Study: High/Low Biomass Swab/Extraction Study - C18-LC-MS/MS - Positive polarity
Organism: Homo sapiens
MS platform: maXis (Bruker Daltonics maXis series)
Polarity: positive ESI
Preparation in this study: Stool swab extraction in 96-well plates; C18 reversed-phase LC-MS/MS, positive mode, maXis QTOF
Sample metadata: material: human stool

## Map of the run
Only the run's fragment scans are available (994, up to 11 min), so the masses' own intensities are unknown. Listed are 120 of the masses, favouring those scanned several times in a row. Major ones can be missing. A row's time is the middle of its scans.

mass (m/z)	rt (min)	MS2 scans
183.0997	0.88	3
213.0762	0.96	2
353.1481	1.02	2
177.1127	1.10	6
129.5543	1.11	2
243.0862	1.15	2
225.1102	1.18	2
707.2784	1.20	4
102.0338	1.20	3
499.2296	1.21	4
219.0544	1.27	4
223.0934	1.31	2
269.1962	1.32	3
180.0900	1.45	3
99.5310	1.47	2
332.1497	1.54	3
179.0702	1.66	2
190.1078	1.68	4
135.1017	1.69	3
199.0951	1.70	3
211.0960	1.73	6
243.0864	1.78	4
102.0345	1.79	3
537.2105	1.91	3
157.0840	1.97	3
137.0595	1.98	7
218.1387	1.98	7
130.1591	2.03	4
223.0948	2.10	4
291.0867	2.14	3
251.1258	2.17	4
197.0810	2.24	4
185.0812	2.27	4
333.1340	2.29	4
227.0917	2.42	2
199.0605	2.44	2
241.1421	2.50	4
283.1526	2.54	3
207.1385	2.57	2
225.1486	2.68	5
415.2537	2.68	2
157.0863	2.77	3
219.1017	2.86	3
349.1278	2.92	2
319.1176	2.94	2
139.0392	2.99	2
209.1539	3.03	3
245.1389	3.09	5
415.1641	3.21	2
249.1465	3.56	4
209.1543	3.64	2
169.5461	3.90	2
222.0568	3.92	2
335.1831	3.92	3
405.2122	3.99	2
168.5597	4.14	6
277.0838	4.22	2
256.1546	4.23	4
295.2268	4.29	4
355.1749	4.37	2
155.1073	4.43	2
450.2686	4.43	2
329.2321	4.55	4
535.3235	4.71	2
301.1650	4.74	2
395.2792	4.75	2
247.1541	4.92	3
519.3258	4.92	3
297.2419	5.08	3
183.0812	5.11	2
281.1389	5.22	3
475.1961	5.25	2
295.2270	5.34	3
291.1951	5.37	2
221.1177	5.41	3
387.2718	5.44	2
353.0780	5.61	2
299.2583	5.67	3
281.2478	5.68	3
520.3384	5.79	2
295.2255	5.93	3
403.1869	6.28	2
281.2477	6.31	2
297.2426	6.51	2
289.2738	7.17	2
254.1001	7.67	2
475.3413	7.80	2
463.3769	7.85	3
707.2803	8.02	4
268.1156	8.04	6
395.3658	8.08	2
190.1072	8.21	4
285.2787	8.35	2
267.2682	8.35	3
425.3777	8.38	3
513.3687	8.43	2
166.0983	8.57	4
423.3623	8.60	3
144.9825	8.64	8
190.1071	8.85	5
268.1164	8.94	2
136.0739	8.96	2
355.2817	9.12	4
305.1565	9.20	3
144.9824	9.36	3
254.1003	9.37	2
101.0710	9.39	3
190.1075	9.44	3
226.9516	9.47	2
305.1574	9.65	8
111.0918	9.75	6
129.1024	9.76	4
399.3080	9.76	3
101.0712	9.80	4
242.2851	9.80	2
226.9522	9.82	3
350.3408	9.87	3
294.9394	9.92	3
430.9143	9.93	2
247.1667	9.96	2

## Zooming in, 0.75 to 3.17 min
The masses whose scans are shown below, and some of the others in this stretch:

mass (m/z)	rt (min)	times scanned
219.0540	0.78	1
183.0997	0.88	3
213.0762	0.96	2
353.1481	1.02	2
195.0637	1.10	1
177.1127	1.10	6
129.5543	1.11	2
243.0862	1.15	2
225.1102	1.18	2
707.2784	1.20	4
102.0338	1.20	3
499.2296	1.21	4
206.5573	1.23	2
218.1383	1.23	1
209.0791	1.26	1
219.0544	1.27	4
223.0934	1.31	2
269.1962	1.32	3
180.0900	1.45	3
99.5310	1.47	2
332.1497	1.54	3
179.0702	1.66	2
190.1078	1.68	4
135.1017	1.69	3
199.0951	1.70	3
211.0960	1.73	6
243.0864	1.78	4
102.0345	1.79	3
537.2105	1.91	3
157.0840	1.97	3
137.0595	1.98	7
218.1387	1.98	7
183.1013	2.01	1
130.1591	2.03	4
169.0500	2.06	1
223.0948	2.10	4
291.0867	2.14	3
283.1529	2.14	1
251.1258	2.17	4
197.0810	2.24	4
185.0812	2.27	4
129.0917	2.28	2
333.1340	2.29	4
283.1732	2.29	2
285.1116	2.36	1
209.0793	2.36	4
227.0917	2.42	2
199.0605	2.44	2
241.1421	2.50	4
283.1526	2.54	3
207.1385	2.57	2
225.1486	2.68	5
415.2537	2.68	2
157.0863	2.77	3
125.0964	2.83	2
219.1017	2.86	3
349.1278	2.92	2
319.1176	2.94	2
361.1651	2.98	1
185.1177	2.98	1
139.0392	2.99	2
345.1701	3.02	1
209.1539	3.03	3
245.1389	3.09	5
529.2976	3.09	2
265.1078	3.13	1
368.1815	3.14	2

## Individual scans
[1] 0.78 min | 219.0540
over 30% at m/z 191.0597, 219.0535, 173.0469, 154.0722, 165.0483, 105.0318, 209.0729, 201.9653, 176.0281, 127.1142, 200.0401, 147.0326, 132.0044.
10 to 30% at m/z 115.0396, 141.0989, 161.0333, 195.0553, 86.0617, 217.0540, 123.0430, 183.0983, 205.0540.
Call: Losses from the precursor: CO to 191.0597, CH2O2 to 173.0469. Fragments with one fitting formula: 86.0617 C4H8NO+.

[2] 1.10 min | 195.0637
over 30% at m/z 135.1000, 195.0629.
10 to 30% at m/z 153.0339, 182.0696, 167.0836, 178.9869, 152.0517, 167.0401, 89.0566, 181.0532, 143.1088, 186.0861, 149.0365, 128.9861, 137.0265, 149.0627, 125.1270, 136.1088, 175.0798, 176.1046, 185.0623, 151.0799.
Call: Best ion formula, uncertain: C10H11O4+. A better scan would help confirm this. Some main peaks are unassigned, so the spectrum may be mixed.

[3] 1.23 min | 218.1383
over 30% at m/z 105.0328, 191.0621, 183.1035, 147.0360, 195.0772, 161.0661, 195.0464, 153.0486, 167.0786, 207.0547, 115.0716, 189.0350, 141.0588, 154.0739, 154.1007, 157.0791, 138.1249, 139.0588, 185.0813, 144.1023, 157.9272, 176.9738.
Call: Best ion formula, uncertain: C10H20NO4+. A better scan would help confirm this. Some main peaks are unassigned, so the spectrum may be mixed.

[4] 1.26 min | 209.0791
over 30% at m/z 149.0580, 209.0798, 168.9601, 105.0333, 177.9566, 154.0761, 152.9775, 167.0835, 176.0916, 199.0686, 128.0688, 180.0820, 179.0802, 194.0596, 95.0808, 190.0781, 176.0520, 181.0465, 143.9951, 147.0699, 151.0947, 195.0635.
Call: Best ion formula, uncertain: C9H14NaO4+. Another ion of the same compound would help confirm this. Some main peaks are unassigned, so the spectrum may be mixed.

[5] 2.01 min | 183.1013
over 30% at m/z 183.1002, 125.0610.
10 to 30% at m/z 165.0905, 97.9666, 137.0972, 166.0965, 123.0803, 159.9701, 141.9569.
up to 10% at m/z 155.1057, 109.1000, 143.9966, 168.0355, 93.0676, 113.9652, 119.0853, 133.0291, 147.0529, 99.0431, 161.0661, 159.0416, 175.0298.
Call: Composition C10H15O3+; not identified further.
Peaks: 183.1002 = precursor | 165.0905 = C10H13O2+ (H2O lost) | 155.1057 = C9H15O2+ (CO lost) | 137.0972 = C9H13O+ (CH2O2 lost) | 125.0610 = C7H9O2+ (C3H6O lost) | 123.0803 = C8H11O+ (C2H4O2 lost) | 119.0853 = C9H11+ (CH2O2 + H2O lost) | 109.1000 = C8H13+ (C2H2O3 lost) | 99.0431 = C5H7O2+ (C5H8O lost)

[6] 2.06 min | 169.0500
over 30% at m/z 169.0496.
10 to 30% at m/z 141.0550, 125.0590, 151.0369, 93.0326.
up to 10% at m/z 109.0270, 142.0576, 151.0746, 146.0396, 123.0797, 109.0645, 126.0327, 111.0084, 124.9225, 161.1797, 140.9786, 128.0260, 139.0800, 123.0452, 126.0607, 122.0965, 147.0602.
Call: Composition C8H9O4+; not identified further.
Peaks: 169.0496 = precursor | 141.0550 = C7H9O3+ (CO lost) | 125.0590 = C7H9O2+ (CO2 lost) | 123.0452 = C7H7O2+ (CH2O2 lost) | 111.0084 = C5H3O3+ (C3H6O lost) | 109.0270 = C6H5O2+ (C2H4O2 lost) | 93.0326 = C6H5O+ (C2H4O3 lost)

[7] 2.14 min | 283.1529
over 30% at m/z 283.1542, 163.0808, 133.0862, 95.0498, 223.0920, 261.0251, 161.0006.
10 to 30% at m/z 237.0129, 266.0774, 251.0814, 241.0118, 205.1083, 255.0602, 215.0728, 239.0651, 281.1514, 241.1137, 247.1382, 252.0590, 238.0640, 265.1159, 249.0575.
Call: Best ion formula, uncertain: C15H23O5+. Another ion of the same compound would help confirm this. Some main peaks are unassigned, so the spectrum may be mixed.

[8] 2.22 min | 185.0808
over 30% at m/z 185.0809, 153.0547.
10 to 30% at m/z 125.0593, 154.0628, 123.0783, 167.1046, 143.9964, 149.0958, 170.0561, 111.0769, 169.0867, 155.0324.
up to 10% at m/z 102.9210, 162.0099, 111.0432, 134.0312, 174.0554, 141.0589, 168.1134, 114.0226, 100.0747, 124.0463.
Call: Composition C9H13O4+; not identified further.

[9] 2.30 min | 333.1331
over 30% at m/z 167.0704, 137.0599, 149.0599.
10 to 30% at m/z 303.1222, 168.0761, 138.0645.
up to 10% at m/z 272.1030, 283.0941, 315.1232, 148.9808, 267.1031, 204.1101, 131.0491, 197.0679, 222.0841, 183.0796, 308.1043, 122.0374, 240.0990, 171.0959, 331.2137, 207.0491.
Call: Composition C18H21O6+; not identified further.
Peaks: 315.1232 = C18H19O5+ (H2O lost) | 303.1222 = C17H19O5+ (CH2O lost) | 283.0941 = C17H15O4+ | 267.1031 = C17H15O3+ | 183.0796 = C13H11O+ | 167.0704 = C9H11O3+ | 149.0599 = C9H9O2+ | 137.0599 = C8H9O2+ | 131.0491 = C9H7O+

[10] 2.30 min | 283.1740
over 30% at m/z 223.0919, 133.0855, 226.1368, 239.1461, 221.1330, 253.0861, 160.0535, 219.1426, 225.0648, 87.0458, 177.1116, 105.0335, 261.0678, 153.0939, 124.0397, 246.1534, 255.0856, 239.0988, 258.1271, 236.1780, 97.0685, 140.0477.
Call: Composition C12H27O7+; not identified further. A better scan would help confirm this. Some main peaks are unassigned, so the spectrum may be mixed.

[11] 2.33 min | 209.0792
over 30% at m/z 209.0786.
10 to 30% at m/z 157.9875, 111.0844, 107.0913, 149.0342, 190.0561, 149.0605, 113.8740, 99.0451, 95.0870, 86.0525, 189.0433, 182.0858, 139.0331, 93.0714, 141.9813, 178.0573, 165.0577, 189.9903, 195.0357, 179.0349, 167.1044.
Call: Best ion formula, uncertain: C9H14NaO4+. A better scan would help confirm this.

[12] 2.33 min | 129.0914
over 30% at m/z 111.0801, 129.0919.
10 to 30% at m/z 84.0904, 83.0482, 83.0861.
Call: C7H13O2+; most likely C7H12O2 as [M+H]+. No structure assigned. Likely class: Lactones. A better scan would help confirm this.
Peaks: 129.0919 = precursor | 111.0801 = C7H11O+ (H2O lost) | 83.0861 = C6H11+ (CH2O2 lost) | 83.0482 = C5H7O+ (C2H6O lost)
Candidates for C7H12O2 [M+H]+, with the chance of each: 5-propyloxolan-2-one, CCCC1CCC(=O)O1 0.13 | CC1CCC(=O)OC1C 0.05 | 3-Methyl-2-hexenoic acid, CCCC(C)=CC(=O)O 0.03 | something else 0.79

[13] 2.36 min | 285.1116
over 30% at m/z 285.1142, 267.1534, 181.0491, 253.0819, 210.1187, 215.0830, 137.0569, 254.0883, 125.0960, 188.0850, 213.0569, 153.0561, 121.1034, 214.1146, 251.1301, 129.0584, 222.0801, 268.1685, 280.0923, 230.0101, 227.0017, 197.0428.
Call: Best ion formula, uncertain: C17H17O4+. Another ion of the same compound would help confirm this. Some main peaks are unassigned, so the spectrum may be mixed.

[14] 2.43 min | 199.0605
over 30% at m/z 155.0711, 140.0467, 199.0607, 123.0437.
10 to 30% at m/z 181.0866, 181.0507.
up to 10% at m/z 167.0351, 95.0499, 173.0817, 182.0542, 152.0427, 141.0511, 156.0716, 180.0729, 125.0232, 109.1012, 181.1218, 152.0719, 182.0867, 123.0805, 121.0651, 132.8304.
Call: [M+H]+ of C9H10O5. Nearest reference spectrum Syringic acid, COc1cc(C(=O)O)cc(OC)c1O; the fit is partial, so an isomer is as likely. (Benzenoids > Benzene and substituted derivatives).
Peaks: 199.0607 = precursor | 181.0507 = C9H9O4+ (H2O lost) | 167.0351 = C8H7O4+ (CH4O lost) | 155.0711 = C8H11O3+ (CO2 lost) | 125.0232 = C6H5O3+ (C3H6O2 lost) | 123.0437 = C7H7O2+ (C2H4O3 lost) | 121.0651 = C8H9O+ (CH2O4 lost) | 95.0499 = C6H7O+

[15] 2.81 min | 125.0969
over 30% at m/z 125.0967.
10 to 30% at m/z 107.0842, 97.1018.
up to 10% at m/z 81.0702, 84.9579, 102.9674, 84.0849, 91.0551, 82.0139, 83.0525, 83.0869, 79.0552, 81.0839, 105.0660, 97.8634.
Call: Composition C8H13O+; not identified further. May be an in-source fragment.
Peaks: 125.0967 = precursor | 107.0842 = C8H11+ (H2O lost) | 97.1018 = C7H13+ (CO lost) | 91.0551 = C7H7+ | 83.0869 = C6H11+ (C2H2O lost) | 81.0702 = C6H9+ (C2H4O lost) | 79.0552 = C6H7+ (C2H6O lost)

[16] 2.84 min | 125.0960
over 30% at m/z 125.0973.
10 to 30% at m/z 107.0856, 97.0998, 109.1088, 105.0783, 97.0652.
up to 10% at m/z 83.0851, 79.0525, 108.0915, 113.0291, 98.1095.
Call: Composition C8H13O+; not identified further.
Peaks: 125.0973 = precursor | 107.0856 = C8H11+ (H2O lost) | 97.0998 = C7H13+ (CO lost) | 97.0652 = C6H9O+ (C2H4 lost) | 83.0851 = C6H11+ (C2H2O lost)

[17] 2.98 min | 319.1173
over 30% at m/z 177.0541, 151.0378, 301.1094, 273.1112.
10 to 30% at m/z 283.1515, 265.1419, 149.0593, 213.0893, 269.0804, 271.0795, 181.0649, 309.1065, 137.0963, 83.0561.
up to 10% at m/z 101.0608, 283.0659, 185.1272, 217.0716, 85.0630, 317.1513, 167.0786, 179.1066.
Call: C17H19O6+; most likely C17H18O6 as [M+H]+. No structure assigned.
Peaks: 301.1094 = C17H17O5+ (H2O lost) | 273.1112 = C16H17O4+ (CH2O2 lost) | 269.0804 = C16H13O4+ | 217.0716 = C9H13O6+ | 213.0893 = C14H13O2+ | 181.0649 = C13H9O+ | 179.1066 = C11H15O2+ | 177.0541 = C10H9O3+ | 151.0378 = C8H7O3+ | 149.0593 = C9H9O2+ | 137.0963 = C9H13O+ | 101.0608 = C5H9O2+
Candidates for C17H18O6 [M+H]+, with the chance of each: COc1cc(C(=O)C(CO)c2ccc(O)c(OC)c2)ccc1O 0.18 | COc1ccc(C2CC(=O)C3=C(CC(=O)C(C)C3O)O2)cc1O 0.10 | COc1ccc(O)c(C(=O)C(CO)c2ccc(OC)c(O)c2)c1 0.04 | COc1cc(C(CO)C(=O)c2cccc(O)c2OC)ccc1O 0.04 | something else 0.64

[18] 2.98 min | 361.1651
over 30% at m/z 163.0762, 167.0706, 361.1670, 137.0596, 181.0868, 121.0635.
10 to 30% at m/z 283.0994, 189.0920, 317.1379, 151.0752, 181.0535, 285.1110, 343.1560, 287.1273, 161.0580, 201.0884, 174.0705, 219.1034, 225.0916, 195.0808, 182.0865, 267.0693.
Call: Composition C20H25O6+; not identified further.
Peaks: 361.1670 = precursor | 343.1560 = C20H23O5+ (H2O lost) | 317.1379 = C18H21O5+ (C2H4O lost) | 287.1273 = C17H19O4+ (C3H6O2 lost) | 285.1110 = C17H17O4+ (C3H8O2 lost) | 283.0994 = C17H15O4+ | 225.0916 = C15H13O2+ | 219.1034 = C13H15O3+ | 195.0808 = C14H11O+ | 189.0920 = C12H13O2+ | 181.0868 = C10H13O3+ | 167.0706 = C9H11O3+ | 163.0762 = C10H11O2+ | 151.0752 = C9H11O2+ | 137.0596 = C8H9O2+ | 121.0635 = C8H9O+

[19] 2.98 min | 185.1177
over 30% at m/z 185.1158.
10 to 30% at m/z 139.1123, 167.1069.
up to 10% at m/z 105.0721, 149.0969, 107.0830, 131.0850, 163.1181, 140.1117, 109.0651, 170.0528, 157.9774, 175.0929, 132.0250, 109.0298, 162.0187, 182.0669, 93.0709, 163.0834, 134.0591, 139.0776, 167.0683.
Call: Composition C10H17O3+; not identified further.

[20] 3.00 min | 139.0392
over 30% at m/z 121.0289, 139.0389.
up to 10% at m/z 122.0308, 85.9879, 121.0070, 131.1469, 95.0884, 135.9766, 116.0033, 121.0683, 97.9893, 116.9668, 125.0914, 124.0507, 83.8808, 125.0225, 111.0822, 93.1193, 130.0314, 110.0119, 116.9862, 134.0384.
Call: Losses from the precursor: H2O to 121.0289. Ranked ion formulas (unconfirmed): C7H7O3+, score 0.87. The first would be C7H6O3 as [M+H]+.

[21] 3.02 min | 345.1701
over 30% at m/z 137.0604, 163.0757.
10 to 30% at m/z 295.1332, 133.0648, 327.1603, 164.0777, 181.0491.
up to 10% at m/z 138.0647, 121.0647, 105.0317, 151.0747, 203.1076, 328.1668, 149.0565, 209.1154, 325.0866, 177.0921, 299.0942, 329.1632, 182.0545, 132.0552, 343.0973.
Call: Composition C20H25O5+; not identified further. Likely class: Dibenzylbutane lignans.
Peaks: 327.1603 = C20H23O4+ (H2O lost) | 295.1332 = C19H19O3+ | 209.1154 = C12H17O3+ | 203.1076 = C13H15O2+ | 181.0491 = C9H9O4+ | 177.0921 = C11H13O2+ | 163.0757 = C10H11O2+ | 151.0747 = C9H11O2+ | 137.0604 = C8H9O2+ | 133.0648 = C9H9O+ | 121.0647 = C8H9O+

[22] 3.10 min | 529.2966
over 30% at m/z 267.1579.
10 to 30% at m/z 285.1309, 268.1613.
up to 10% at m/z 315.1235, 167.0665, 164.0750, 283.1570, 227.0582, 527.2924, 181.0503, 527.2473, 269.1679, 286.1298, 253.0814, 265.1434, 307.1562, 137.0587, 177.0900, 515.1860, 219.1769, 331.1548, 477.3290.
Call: Ranked ion formulas (unconfirmed): C26H45N2O7S+, score 0.09.

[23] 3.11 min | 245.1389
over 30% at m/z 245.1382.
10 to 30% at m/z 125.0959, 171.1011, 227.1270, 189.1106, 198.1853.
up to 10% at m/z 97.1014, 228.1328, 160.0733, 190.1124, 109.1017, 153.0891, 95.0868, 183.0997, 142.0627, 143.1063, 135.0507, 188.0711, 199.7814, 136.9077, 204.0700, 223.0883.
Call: Best ion formula, uncertain: C12H21O5+.
Peaks: 245.1382 = precursor | 227.1270 = C12H19O4+ (H2O lost) | 189.1106 = C9H17O4+ (C3H4O lost) | 171.1011 = C9H15O3+ (C3H6O2 lost) | 143.1063 = C8H15O2+ | 125.0959 = C8H13O+ | 109.1017 = C8H13+ | 97.1014 = C7H13+ | 95.0868 = C7H11+

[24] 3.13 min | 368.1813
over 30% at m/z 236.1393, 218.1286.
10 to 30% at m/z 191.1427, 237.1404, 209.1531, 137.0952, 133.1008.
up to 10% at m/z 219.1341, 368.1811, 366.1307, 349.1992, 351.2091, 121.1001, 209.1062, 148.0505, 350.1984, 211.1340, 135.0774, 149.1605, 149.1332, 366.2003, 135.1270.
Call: Losses from the precursor: C5H8O4 to 236.1393. Ranked ion formulas (unconfirmed): C17H26N3O6+, score 0.09.

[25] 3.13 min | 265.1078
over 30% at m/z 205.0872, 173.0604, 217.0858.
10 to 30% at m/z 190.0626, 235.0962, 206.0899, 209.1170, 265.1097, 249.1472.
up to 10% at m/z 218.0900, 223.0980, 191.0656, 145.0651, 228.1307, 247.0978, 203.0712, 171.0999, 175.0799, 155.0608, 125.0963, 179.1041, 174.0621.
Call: Composition C14H17O5+; not identified further.
Peaks: 265.1097 = precursor | 247.0978 = C14H15O4+ (H2O lost) | 235.0962 = C13H15O4+ (CH2O lost) | 223.0980 = C12H15O4+ (C2H2O lost) | 217.0858 = C13H13O3+ (CH4O2 lost) | 209.1170 = C12H17O3+ (C2O2 lost) | 205.0872 = C12H13O3+ (C2H4O2 lost) | 203.0712 = C12H11O3+ (C2H6O2 lost) | 173.0604 = C11H9O2+ (C3H8O3 lost) | 145.0651 = C10H9O+ | 125.0963 = C8H13O+

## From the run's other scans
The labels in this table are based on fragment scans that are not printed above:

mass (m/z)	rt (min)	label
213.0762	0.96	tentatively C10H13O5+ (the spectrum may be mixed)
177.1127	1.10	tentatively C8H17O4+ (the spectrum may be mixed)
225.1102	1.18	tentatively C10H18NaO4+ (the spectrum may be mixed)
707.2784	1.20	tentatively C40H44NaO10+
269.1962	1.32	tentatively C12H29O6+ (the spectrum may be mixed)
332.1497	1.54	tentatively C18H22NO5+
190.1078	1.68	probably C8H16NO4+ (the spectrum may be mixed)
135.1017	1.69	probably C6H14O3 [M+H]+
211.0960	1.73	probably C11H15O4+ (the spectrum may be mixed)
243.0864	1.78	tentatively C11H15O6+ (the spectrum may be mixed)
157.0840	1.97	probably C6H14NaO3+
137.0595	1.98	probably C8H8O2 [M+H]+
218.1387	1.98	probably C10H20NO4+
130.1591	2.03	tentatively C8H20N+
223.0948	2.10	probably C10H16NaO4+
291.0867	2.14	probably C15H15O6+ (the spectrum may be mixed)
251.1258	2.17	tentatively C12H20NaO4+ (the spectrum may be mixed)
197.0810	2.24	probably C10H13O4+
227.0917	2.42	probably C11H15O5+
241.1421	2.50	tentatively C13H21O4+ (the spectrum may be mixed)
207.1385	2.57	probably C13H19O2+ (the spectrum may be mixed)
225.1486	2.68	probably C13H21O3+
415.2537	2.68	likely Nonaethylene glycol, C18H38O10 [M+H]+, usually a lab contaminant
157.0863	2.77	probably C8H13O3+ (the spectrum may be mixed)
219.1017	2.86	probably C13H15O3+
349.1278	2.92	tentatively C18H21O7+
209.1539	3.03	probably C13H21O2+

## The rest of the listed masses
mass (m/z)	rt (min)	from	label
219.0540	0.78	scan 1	unknown
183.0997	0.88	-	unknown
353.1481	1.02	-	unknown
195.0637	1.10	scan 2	tentatively C10H11O4+ (the spectrum may be mixed)
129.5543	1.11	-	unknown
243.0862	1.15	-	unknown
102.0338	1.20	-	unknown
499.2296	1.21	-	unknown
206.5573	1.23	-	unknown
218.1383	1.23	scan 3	tentatively C10H20NO4+ (the spectrum may be mixed)
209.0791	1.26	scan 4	tentatively C9H14NaO4+ (the spectrum may be mixed)
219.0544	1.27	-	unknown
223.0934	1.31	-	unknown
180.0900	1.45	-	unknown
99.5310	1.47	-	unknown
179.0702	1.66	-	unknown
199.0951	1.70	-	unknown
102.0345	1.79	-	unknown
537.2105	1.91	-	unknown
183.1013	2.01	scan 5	C10H15O3+
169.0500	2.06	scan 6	C8H9O4+
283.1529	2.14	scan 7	tentatively C15H23O5+ (the spectrum may be mixed)
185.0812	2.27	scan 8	probably C9H13O4+
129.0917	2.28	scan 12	probably C7H12O2 [M+H]+
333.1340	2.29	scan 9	C18H21O6+
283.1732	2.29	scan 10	probably C12H27O7+ (the spectrum may be mixed)
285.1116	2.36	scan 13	tentatively C17H17O4+ (the spectrum may be mixed)
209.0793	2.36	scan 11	tentatively C9H14NaO4+
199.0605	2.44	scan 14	tentatively Syringic acid or an isomer, C9H10O5 [M+H]+
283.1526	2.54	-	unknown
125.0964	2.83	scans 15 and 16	C8H13O+
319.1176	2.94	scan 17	probably C17H18O6 [M+H]+
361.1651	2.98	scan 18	C20H25O6+
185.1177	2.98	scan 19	probably C10H17O3+
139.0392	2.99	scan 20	unknown
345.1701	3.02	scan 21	C20H25O5+
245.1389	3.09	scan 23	tentatively C12H21O5+
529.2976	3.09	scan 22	unknown
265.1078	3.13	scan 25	C14H17O5+
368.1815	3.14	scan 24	unknown